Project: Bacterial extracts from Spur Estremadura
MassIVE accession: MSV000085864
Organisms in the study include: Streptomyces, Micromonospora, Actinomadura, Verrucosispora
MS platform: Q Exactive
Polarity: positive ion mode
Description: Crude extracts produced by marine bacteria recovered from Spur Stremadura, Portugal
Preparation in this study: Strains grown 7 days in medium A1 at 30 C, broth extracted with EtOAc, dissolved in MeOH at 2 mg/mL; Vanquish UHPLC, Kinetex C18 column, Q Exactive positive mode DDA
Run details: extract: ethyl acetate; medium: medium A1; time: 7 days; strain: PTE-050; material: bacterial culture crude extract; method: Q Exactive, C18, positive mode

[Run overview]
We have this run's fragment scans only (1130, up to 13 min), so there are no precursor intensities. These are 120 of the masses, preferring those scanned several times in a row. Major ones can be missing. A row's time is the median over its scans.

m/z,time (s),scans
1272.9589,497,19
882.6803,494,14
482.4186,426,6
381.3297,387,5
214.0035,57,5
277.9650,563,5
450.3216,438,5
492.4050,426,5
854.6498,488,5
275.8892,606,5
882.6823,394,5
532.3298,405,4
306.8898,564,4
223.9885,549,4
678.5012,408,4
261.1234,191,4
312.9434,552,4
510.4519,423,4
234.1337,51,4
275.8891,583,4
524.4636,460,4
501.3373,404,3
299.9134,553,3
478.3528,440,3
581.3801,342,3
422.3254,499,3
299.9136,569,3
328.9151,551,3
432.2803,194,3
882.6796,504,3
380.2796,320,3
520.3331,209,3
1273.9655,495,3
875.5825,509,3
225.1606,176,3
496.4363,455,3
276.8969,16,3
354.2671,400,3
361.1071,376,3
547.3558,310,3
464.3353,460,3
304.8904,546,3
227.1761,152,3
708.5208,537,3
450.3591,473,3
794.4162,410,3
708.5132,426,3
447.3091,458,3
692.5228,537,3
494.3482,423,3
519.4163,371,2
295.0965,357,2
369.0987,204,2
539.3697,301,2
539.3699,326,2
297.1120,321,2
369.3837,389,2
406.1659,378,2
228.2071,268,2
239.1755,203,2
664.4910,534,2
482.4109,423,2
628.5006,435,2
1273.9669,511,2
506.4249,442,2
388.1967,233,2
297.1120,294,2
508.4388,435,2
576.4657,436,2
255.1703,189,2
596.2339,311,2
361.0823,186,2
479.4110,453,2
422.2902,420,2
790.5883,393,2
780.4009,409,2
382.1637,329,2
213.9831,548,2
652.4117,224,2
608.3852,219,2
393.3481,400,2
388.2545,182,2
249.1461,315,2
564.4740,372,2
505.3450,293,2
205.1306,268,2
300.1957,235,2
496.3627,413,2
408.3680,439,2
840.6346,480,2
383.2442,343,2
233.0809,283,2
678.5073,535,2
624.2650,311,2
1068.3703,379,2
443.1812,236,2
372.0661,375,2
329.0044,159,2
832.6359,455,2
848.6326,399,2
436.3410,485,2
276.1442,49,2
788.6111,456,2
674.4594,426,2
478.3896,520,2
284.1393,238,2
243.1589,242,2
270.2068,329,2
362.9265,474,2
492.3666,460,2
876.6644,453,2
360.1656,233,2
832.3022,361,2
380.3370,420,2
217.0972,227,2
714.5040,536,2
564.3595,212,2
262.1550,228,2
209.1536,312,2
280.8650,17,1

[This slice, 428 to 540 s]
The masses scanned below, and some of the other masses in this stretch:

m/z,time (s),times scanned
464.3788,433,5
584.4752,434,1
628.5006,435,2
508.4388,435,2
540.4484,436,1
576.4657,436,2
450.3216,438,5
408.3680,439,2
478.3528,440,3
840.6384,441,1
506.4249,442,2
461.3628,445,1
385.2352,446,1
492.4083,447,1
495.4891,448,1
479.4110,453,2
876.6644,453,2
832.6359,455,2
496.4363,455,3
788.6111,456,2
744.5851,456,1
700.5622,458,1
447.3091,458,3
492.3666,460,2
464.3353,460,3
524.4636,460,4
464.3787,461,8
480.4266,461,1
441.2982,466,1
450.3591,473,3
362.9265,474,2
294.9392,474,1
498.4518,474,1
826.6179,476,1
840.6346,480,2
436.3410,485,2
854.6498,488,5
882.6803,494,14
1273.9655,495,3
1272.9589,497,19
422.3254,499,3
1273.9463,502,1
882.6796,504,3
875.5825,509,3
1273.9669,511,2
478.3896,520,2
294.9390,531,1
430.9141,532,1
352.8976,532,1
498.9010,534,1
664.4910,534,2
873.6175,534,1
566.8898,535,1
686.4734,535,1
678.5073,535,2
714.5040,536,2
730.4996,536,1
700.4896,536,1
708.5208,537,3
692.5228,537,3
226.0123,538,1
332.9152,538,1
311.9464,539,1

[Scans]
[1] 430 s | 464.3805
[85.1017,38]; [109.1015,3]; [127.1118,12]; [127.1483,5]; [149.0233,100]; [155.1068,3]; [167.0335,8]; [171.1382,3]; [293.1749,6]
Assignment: Small ions: 127.1118 C8H15O+, 85.1017 C6H13+.

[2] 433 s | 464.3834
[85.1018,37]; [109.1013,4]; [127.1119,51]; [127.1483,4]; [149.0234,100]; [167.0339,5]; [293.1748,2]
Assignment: Small ions: 127.1119 C8H15O+, 85.1018 C6H13+.

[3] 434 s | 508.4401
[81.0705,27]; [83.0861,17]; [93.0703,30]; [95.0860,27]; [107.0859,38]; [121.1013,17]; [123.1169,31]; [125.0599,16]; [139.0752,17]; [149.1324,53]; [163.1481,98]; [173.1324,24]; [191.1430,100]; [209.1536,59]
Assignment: Small ions: 173.1324 C13H17+, 163.1481 C12H19+, 149.1324 C11H17+, 125.0599 C7H9O2+, 123.1169 C9H15+, 121.1013 C9H13+, 107.0859 C8H11+, 95.0860 C7H11+, 93.0703 C7H9+, 83.0861 C6H11+, 81.0705 C6H9+.

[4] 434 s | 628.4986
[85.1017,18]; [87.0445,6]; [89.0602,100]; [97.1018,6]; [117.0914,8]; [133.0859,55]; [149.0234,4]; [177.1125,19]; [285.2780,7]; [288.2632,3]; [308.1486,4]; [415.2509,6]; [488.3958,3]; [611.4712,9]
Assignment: Tentatively CCCCCCCCCCCCCCOCCOCCOCCOCCOCCOCCOCCOCCOCCO or a related isomer (C32H66O10, [M+NH4]+). Class: Organooxygen compounds.
Peaks:
  85.1017 C6H13+
  87.0445 C4H7O2+
  89.0602 C4H9O2+
  97.1018 C7H13+
  117.0914 C6H13O2+
  133.0859 C6H13O3+
  149.0234 C8H5O3+
  177.1125 C8H17O4+

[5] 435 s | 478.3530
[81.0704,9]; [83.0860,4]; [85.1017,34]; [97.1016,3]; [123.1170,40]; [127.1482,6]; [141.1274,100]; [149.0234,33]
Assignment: Tentative composition C28H48NO5+.
Peaks:
  81.0704 C6H9+
  83.0860 C6H11+
  85.1017 C6H13+
  123.1170 C9H15+
  127.1482 C9H19+
  141.1274 C9H17O+
  149.0234 C8H5O3+

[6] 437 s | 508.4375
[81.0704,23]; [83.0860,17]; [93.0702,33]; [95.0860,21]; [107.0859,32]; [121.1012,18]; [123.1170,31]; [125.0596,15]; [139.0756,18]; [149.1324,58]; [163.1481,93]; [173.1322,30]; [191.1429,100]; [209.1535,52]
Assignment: Tentative composition C31H58NO4+. This scan alone may not settle the call.
Peaks:
  81.0704 C6H9+
  83.0860 C6H11+
  93.0702 C7H9+
  95.0860 C7H11+
  107.0859 C8H11+
  121.1012 C9H13+
  123.1170 C9H15+
  125.0596 C7H9O2+
  139.0756 C8H11O2+
  149.1324 C11H17+
  163.1481 C12H19+
  173.1322 C13H17+
  191.1429 C13H19O+
  209.1535 C13H21O2+

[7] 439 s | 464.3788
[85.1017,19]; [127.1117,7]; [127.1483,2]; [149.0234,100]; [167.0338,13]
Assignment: Small ions: 127.1117 C8H15O+, 85.1017 C6H13+.

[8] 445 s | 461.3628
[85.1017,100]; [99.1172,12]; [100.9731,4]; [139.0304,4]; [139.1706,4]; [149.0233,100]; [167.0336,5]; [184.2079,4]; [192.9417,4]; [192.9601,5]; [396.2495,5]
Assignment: Likely formula C29H48O4 ([M+H]+, ion C29H49O4+).
Peaks:
  85.1017 C6H13+
  99.1172 C7H15+
  149.0233 C8H5O3+
  167.0336 C8H7O4+

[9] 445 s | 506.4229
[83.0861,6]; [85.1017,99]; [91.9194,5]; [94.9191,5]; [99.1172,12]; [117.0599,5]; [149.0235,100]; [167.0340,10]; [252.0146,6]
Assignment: Small ions: 99.1172 C7H15+, 85.1017 C6H13+, 83.0861 C6H11+. Ranked ion formulas (unconfirmed): C28H60NO4S+, score 0.15.

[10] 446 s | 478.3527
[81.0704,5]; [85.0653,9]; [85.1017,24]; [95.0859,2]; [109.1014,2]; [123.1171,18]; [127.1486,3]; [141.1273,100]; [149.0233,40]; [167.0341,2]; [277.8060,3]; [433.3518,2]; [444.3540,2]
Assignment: Tentative composition C28H48NO5+.
Peaks:
  81.0704 C6H9+
  85.0653 C5H9O+
  85.1017 C6H13+
  123.1171 C9H15+
  141.1273 C9H17O+
  149.0233 C8H5O3+

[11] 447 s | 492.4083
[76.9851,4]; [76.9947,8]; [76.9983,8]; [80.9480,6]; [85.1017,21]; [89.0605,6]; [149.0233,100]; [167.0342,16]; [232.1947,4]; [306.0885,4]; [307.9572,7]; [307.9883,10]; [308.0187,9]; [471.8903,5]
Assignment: Small ions: 85.1017 C6H13+. Ranked ion formulas (unconfirmed): C27H58NO4S+, score 0.09.

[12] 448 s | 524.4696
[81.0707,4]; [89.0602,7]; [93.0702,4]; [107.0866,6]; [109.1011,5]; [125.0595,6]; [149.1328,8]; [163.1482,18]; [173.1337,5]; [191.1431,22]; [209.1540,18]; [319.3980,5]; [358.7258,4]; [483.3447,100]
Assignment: Small ions: 163.1482 C12H19+, 149.1328 C11H17+, 109.1011 C8H13+, 89.0602 C4H9O2+.

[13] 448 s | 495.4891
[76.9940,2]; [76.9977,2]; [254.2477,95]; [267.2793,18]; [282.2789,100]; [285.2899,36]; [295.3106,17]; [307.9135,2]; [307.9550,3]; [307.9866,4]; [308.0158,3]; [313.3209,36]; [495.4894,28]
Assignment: Likely formula C31H62N2O2 ([M+H]+, ion C31H63N2O2+). Class: Fatty Acyls.
Candidates for C31H62N2O2 [M+H]+, with the chance of each:
  CCCCCCCCCCCCCC(=O)N(C)CCCN(C)C(=O)CCCCCCCCCCC (in silico): 16%
  something else: 84%
Peaks:
  254.2477 C16H32NO+
  267.2793 C17H35N2+
  282.2789 C18H36NO+
  285.2899 C17H37N2O+
  295.3106 C19H39N2+
  313.3209 C19H41N2O+
  495.4894 precursor

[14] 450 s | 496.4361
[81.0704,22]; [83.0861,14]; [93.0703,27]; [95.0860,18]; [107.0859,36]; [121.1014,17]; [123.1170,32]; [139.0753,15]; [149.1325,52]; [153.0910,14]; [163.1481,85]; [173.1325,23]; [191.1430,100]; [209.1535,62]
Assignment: Composition C30H58NO4+; not identified further.
Peaks:
  81.0704 C6H9+
  83.0861 C6H11+
  93.0703 C7H9+
  95.0860 C7H11+
  107.0859 C8H11+
  121.1014 C9H13+
  123.1170 C9H15+
  139.0753 C8H11O2+
  149.1325 C11H17+
  153.0910 C9H13O2+
  163.1481 C12H19+
  173.1325 C13H17+
  191.1430 C13H19O+
  209.1535 C13H21O2+

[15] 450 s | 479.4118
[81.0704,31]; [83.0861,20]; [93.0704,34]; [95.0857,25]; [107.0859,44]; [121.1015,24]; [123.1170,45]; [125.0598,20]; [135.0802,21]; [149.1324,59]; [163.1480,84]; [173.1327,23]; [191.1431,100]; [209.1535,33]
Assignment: Tentative composition C30H55O4+. This ion alone may not settle the call.
Peaks:
  81.0704 C6H9+
  83.0861 C6H11+
  93.0704 C7H9+
  95.0857 C7H11+
  107.0859 C8H11+
  121.1015 C9H13+
  123.1170 C9H15+
  125.0598 C7H9O2+
  135.0802 C9H11O+
  149.1324 C11H17+
  163.1480 C12H19+
  173.1327 C13H17+
  191.1431 C13H19O+
  209.1535 C13H21O2+

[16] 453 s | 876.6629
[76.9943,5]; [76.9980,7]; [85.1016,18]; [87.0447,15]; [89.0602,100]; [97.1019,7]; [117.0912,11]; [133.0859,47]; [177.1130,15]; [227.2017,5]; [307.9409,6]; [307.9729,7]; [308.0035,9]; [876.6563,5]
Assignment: Tentatively CCCCCCCCCCCCCCCCOCCOCCOCCOCCOCCOCCOCCOCCOCCOCCOCCOCCOCCOCCO or a related isomer (C44H90O15, [M+NH4]+). Class: Organooxygen compounds.
Candidates for C44H90O15 [M+NH4]+, with the chance of each:
  CCCCCCCCCCCCCCCCOCCOCCOCCOCCOCCOCCOCCOCCOCCOCCOCCOCCOCCOCCO: 43%
  something else: 57%
Peaks:
  85.1016 C6H13+
  87.0447 C4H7O2+
  89.0602 C4H9O2+
  97.1019 C7H13+
  117.0912 C6H13O2+
  133.0859 C6H13O3+
  177.1130 C8H17O4+
  227.2017 C14H27O2+
  876.6563 precursor

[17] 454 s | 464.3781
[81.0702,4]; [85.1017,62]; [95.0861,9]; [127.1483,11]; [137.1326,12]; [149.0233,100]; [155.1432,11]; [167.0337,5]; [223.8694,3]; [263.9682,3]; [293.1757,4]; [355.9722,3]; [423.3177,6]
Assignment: Small ions: 155.1432 C10H19O+, 137.1326 C10H17+, 127.1483 C9H19+, 95.0861 C7H11+, 85.1017 C6H13+.

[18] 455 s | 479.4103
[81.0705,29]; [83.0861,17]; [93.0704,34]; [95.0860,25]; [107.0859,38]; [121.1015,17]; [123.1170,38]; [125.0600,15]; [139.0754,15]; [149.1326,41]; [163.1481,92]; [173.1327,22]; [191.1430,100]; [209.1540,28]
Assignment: Composition C30H55O4+; not identified further. This ion alone may not settle the call.
Peaks:
  81.0705 C6H9+
  83.0861 C6H11+
  93.0704 C7H9+
  95.0860 C7H11+
  107.0859 C8H11+
  121.1015 C9H13+
  123.1170 C9H15+
  125.0600 C7H9O2+
  139.0754 C8H11O2+
  149.1326 C11H17+
  163.1481 C12H19+
  173.1327 C13H17+
  191.1430 C13H19O+
  209.1540 C13H21O2+

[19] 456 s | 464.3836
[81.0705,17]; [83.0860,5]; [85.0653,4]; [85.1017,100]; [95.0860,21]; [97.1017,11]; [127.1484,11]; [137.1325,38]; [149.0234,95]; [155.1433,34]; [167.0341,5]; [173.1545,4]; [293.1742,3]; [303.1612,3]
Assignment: Small ions: 155.1433 C10H19O+, 137.1325 C10H17+, 127.1484 C9H19+, 97.1017 C7H13+, 95.0860 C7H11+, 85.1017 C6H13+, 83.0860 C6H11+, 81.0705 C6H9+.

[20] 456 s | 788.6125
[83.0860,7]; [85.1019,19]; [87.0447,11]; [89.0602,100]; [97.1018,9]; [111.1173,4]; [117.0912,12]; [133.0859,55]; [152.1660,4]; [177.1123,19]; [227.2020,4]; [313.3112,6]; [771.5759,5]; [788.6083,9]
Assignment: Tentatively CCCCCCCCCCCCCCCCOCCOCCOCCOCCOCCOCCOCCOCCOCCOCCOCCOCCO or a related isomer (C40H82O13, [M+NH4]+). Class: Organooxygen compounds.
Candidates for C40H82O13 [M+NH4]+, with the chance of each:
  CCCCCCCCCCCCCCCCOCCOCCOCCOCCOCCOCCOCCOCCOCCOCCOCCOCCO: 38%
  CCCCCCCCC(CCCCCC)COCCOCCOCCOCCOCCOCCOCCOCCOCCOCCOCCOCCO: 5%
  CCCCCCCCCCCCC(CC)COCCOCCOCCOCCOCCOCCOCCOCCOCCOCCOCCOCCO: 4%
  something else: 53%
Peaks:
  83.0860 C6H11+
  85.1019 C6H13+
  87.0447 C4H7O2+
  89.0602 C4H9O2+
  97.1018 C7H13+
  111.1173 C8H15+
  117.0912 C6H13O2+
  133.0859 C6H13O3+
  177.1123 C8H17O4+
  313.3112 C20H41O2+
  788.6083 precursor

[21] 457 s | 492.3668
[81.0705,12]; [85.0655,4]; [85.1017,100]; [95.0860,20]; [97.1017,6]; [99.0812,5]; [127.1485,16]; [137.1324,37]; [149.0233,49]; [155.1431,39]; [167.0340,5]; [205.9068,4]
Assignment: Small ions: 155.1431 C10H19O+, 137.1324 C10H17+, 127.1485 C9H19+, 99.0812 C6H11O+, 97.1017 C7H13+, 95.0860 C7H11+, 85.1017 C6H13+, 81.0705 C6H9+.

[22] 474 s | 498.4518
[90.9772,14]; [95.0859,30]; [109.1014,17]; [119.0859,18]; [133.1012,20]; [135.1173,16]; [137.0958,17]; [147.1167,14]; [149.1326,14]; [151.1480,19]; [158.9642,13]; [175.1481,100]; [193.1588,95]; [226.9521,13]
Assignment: Likely formula C30H56O4 ([M+NH4]+, ion C30H60NO4+).
Peaks:
  95.0859 C7H11+
  109.1014 C8H13+
  119.0859 C9H11+
  133.1012 C10H13+
  135.1173 C10H15+
  137.0958 C9H13O+
  147.1167 C11H15+
  149.1326 C11H17+
  151.1480 C11H19+
  175.1481 C13H19+
  193.1588 C13H21O+

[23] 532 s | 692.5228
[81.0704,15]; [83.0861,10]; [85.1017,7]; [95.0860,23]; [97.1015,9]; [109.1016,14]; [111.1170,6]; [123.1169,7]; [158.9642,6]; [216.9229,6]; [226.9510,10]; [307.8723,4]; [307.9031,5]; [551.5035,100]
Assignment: Level 3: PE 32:0 | C37H74NO8P | [M+H]+.
Peaks:
  81.0704 C6H9+
  83.0861 C6H11+
  85.1017 C6H13+
  95.0860 C7H11+
  97.1015 C7H13+
  109.1016 C8H13+
  111.1170 C8H15+
  123.1169 C9H15+
  551.5035 C35H67O4+

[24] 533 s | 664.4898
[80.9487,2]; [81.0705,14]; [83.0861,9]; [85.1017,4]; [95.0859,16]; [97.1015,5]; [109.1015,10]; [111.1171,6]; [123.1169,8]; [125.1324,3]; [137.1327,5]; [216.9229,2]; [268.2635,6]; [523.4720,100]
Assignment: phosphatidylethanolamine; PE 30:0; C35H70NO8P; [M+H]+.
Peaks:
  81.0705 C6H9+
  83.0861 C6H11+
  85.1017 C6H13+
  95.0859 C7H11+
  97.1015 C7H13+
  109.1015 C8H13+
  111.1171 C8H15+
  123.1169 C9H15+
  137.1327 C10H17+
  268.2635 C17H34NO+
  523.4720 C33H63O4+

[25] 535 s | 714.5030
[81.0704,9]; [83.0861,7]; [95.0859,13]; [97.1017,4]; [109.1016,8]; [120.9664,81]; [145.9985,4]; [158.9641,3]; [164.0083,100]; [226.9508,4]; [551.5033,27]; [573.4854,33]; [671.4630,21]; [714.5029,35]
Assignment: Appears at about the same time as scan 23, and together they fit one molecule, C37H74NO8P, as [M+H]+ there and [M+Na]+ here. So this ion is probably C37H74NNaO8P+.
Peaks:
  81.0704 C6H9+
  83.0861 C6H11+
  95.0859 C7H11+
  97.1017 C7H13+
  109.1016 C8H13+
  145.9985 C2H6NNaO3P+
  164.0083 C2H8NNaO4P+
  573.4854 C35H66NaO4+
  671.4630 C35H69NaO8P+ (C2H5N lost)
  714.5029 precursor

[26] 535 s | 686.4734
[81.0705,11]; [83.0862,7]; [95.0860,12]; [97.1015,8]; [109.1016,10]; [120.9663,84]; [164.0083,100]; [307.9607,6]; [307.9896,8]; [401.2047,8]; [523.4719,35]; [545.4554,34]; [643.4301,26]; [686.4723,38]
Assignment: Comes out with scan 24, and the two masses fit one molecule, C35H70NO8P, as [M+H]+ there and [M+Na]+ here. The ion is then C35H70NNaO8P+.
Peaks:
  81.0705 C6H9+
  83.0862 C6H11+
  95.0860 C7H11+
  97.1015 C7H13+
  109.1016 C8H13+
  164.0083 C2H8NNaO4P+
  545.4554 C33H62NaO4+
  643.4301 C33H65NaO8P+ (C2H5N lost)
  686.4723 precursor

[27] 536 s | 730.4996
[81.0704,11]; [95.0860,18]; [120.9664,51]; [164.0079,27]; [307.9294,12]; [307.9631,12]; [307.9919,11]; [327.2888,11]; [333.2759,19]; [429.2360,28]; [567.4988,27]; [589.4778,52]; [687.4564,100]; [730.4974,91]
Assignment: Likely formula C37H74NO9P ([M+Na]+, ion C37H74NNaO9P+). Class: Glycerophospholipids.
Peaks:
  81.0704 C6H9+
  95.0860 C7H11+
  164.0079 C2H8NNaO4P+
  327.2888 C20H39O3+
  333.2759 C20H38NaO2+
  687.4564 C35H69NaO9P+ (C2H5N lost)
  730.4974 precursor

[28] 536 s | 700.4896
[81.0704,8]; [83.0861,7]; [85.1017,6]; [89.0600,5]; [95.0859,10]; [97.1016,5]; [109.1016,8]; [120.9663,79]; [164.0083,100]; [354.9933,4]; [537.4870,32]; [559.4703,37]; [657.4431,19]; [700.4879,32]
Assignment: Likely formula C36H72NO8P ([M+Na]+, ion C36H72NNaO8P+). Class: Glycerophospholipids.
Peaks:
  81.0704 C6H9+
  83.0861 C6H11+
  85.1017 C6H13+
  95.0859 C7H11+
  97.1016 C7H13+
  109.1016 C8H13+
  164.0083 C2H8NNaO4P+
  559.4703 C34H64NaO4+
  700.4879 precursor

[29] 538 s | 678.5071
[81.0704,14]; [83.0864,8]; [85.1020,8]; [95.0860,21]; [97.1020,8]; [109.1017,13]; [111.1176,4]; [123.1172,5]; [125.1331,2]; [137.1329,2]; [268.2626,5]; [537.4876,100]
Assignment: Elutes with scan 28, and the two masses fit one molecule, C36H72NO8P, as [M+Na]+ there and [M+H]+ here. phosphatidylethanolamine; PE 31:0; C36H72NO8P; [M+H]+.
Peaks:
  81.0704 C6H9+
  83.0864 C6H11+
  85.1020 C6H13+
  95.0860 C7H11+
  97.1020 C7H13+
  109.1017 C8H13+
  123.1172 C9H15+
  537.4876 C34H65O4+

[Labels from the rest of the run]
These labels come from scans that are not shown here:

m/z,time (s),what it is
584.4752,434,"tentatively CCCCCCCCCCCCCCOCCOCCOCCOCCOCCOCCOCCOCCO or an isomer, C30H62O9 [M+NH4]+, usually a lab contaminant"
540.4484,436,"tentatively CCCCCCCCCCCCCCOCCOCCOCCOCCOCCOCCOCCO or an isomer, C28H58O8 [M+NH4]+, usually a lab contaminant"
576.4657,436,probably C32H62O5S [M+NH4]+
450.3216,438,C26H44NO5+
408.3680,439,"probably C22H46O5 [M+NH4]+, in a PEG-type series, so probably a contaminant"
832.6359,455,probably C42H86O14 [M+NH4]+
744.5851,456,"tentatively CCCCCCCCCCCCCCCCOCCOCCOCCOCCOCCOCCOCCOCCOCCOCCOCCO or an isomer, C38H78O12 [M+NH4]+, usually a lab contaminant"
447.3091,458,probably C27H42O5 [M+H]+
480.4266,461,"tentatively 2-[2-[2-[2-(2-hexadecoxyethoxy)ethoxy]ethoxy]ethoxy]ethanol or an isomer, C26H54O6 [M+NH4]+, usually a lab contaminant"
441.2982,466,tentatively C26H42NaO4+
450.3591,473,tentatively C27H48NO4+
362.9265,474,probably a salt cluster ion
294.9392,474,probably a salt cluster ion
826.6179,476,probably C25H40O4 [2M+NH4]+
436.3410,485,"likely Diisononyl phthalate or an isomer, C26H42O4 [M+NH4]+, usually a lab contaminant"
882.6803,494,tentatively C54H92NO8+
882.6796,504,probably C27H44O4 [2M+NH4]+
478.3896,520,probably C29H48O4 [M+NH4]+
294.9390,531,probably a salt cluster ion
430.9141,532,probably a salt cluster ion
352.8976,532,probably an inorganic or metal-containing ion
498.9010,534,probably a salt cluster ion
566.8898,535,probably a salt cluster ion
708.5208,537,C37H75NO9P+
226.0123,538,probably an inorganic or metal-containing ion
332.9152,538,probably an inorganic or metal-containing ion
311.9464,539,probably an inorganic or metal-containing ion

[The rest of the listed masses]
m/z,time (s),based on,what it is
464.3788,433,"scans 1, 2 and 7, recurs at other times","not assigned (perhaps background, or a peak's tail)"
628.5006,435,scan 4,"tentatively CCCCCCCCCCCCCCOCCOCCOCCOCCOCCOCCOCCOCCOCCO or an isomer, C32H66O10 [M+NH4]+, usually a lab contaminant"
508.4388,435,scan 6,tentatively C31H58NO4+
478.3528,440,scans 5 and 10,tentatively C28H48NO5+
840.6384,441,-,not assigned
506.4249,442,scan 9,not assigned
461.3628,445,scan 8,probably C29H48O4 [M+H]+
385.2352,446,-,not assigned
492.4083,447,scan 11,not assigned
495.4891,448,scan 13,probably C31H62N2O2 [M+H]+
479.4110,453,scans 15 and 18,tentatively C30H55O4+
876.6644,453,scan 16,"tentatively CCCCCCCCCCCCCCCCOCCOCCOCCOCCOCCOCCOCCOCCOCCOCCOCCOCCOCCOCCO or an isomer, C44H90O15 [M+NH4]+, usually a lab contaminant"
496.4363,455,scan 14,C30H58NO4+
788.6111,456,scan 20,"tentatively CCCCCCCCCCCCCCCCOCCOCCOCCOCCOCCOCCOCCOCCOCCOCCOCCOCCO or an isomer, C40H82O13 [M+NH4]+, usually a lab contaminant"
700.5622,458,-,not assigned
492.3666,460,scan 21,not assigned
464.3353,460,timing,probably [M+NH4]+ of the molecule that gives 447.3091 (C27H42O5)
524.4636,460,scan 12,not assigned
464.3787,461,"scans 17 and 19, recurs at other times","not assigned (perhaps background, or a peak's tail)"
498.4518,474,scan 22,probably C30H56O4 [M+NH4]+
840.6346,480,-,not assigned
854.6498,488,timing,"probably [2M+NH4]+ of the molecule that gives 436.3410 (likely Diisononyl phthalate or an isomer), usually a lab contaminant"
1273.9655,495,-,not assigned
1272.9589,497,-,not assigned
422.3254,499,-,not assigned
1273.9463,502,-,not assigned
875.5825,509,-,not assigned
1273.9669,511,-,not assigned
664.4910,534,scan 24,"PE 30:0, C35H70NO8P [M+H]+"
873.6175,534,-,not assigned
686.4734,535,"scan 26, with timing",probably [M+Na]+ of the molecule that gives 664.4910 (PE 30:0)
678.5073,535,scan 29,"PE 31:0, C36H72NO8P [M+H]+"
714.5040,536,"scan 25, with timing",probably [M+Na]+ of the molecule that gives 692.5228 (PE 32:0)
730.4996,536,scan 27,probably C37H74NO9P [M+Na]+
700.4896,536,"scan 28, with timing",probably [M+Na]+ of the molecule that gives 678.5073 (PE 31:0)
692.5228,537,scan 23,"PE 32:0, C37H74NO8P [M+H]+"

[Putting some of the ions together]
- At 458 s, 2 masses probably come from one molecule, C27H42O5: 447.3091 [M+H]+ and 464.3353 [M+NH4]+.
- At 485 s, 2 masses probably come from one molecule, likely Diisononyl phthalate or an isomer (C26H42O4), usually a lab contaminant: 436.3410 [M+NH4]+ and 854.6498 [2M+NH4]+.
- At 534 s, 2 masses probably come from one molecule, PE 30:0 (C35H70NO8P): 664.4910 [M+H]+ and 686.4734 [M+Na]+.
- At 535 s, 2 masses probably come from one molecule, PE 31:0 (C36H72NO8P): 678.5073 [M+H]+ and 700.4896 [M+Na]+.
- At 537 s, 2 masses probably come from one molecule, PE 32:0 (C37H74NO8P): 692.5228 [M+H]+ and 714.5040 [M+Na]+.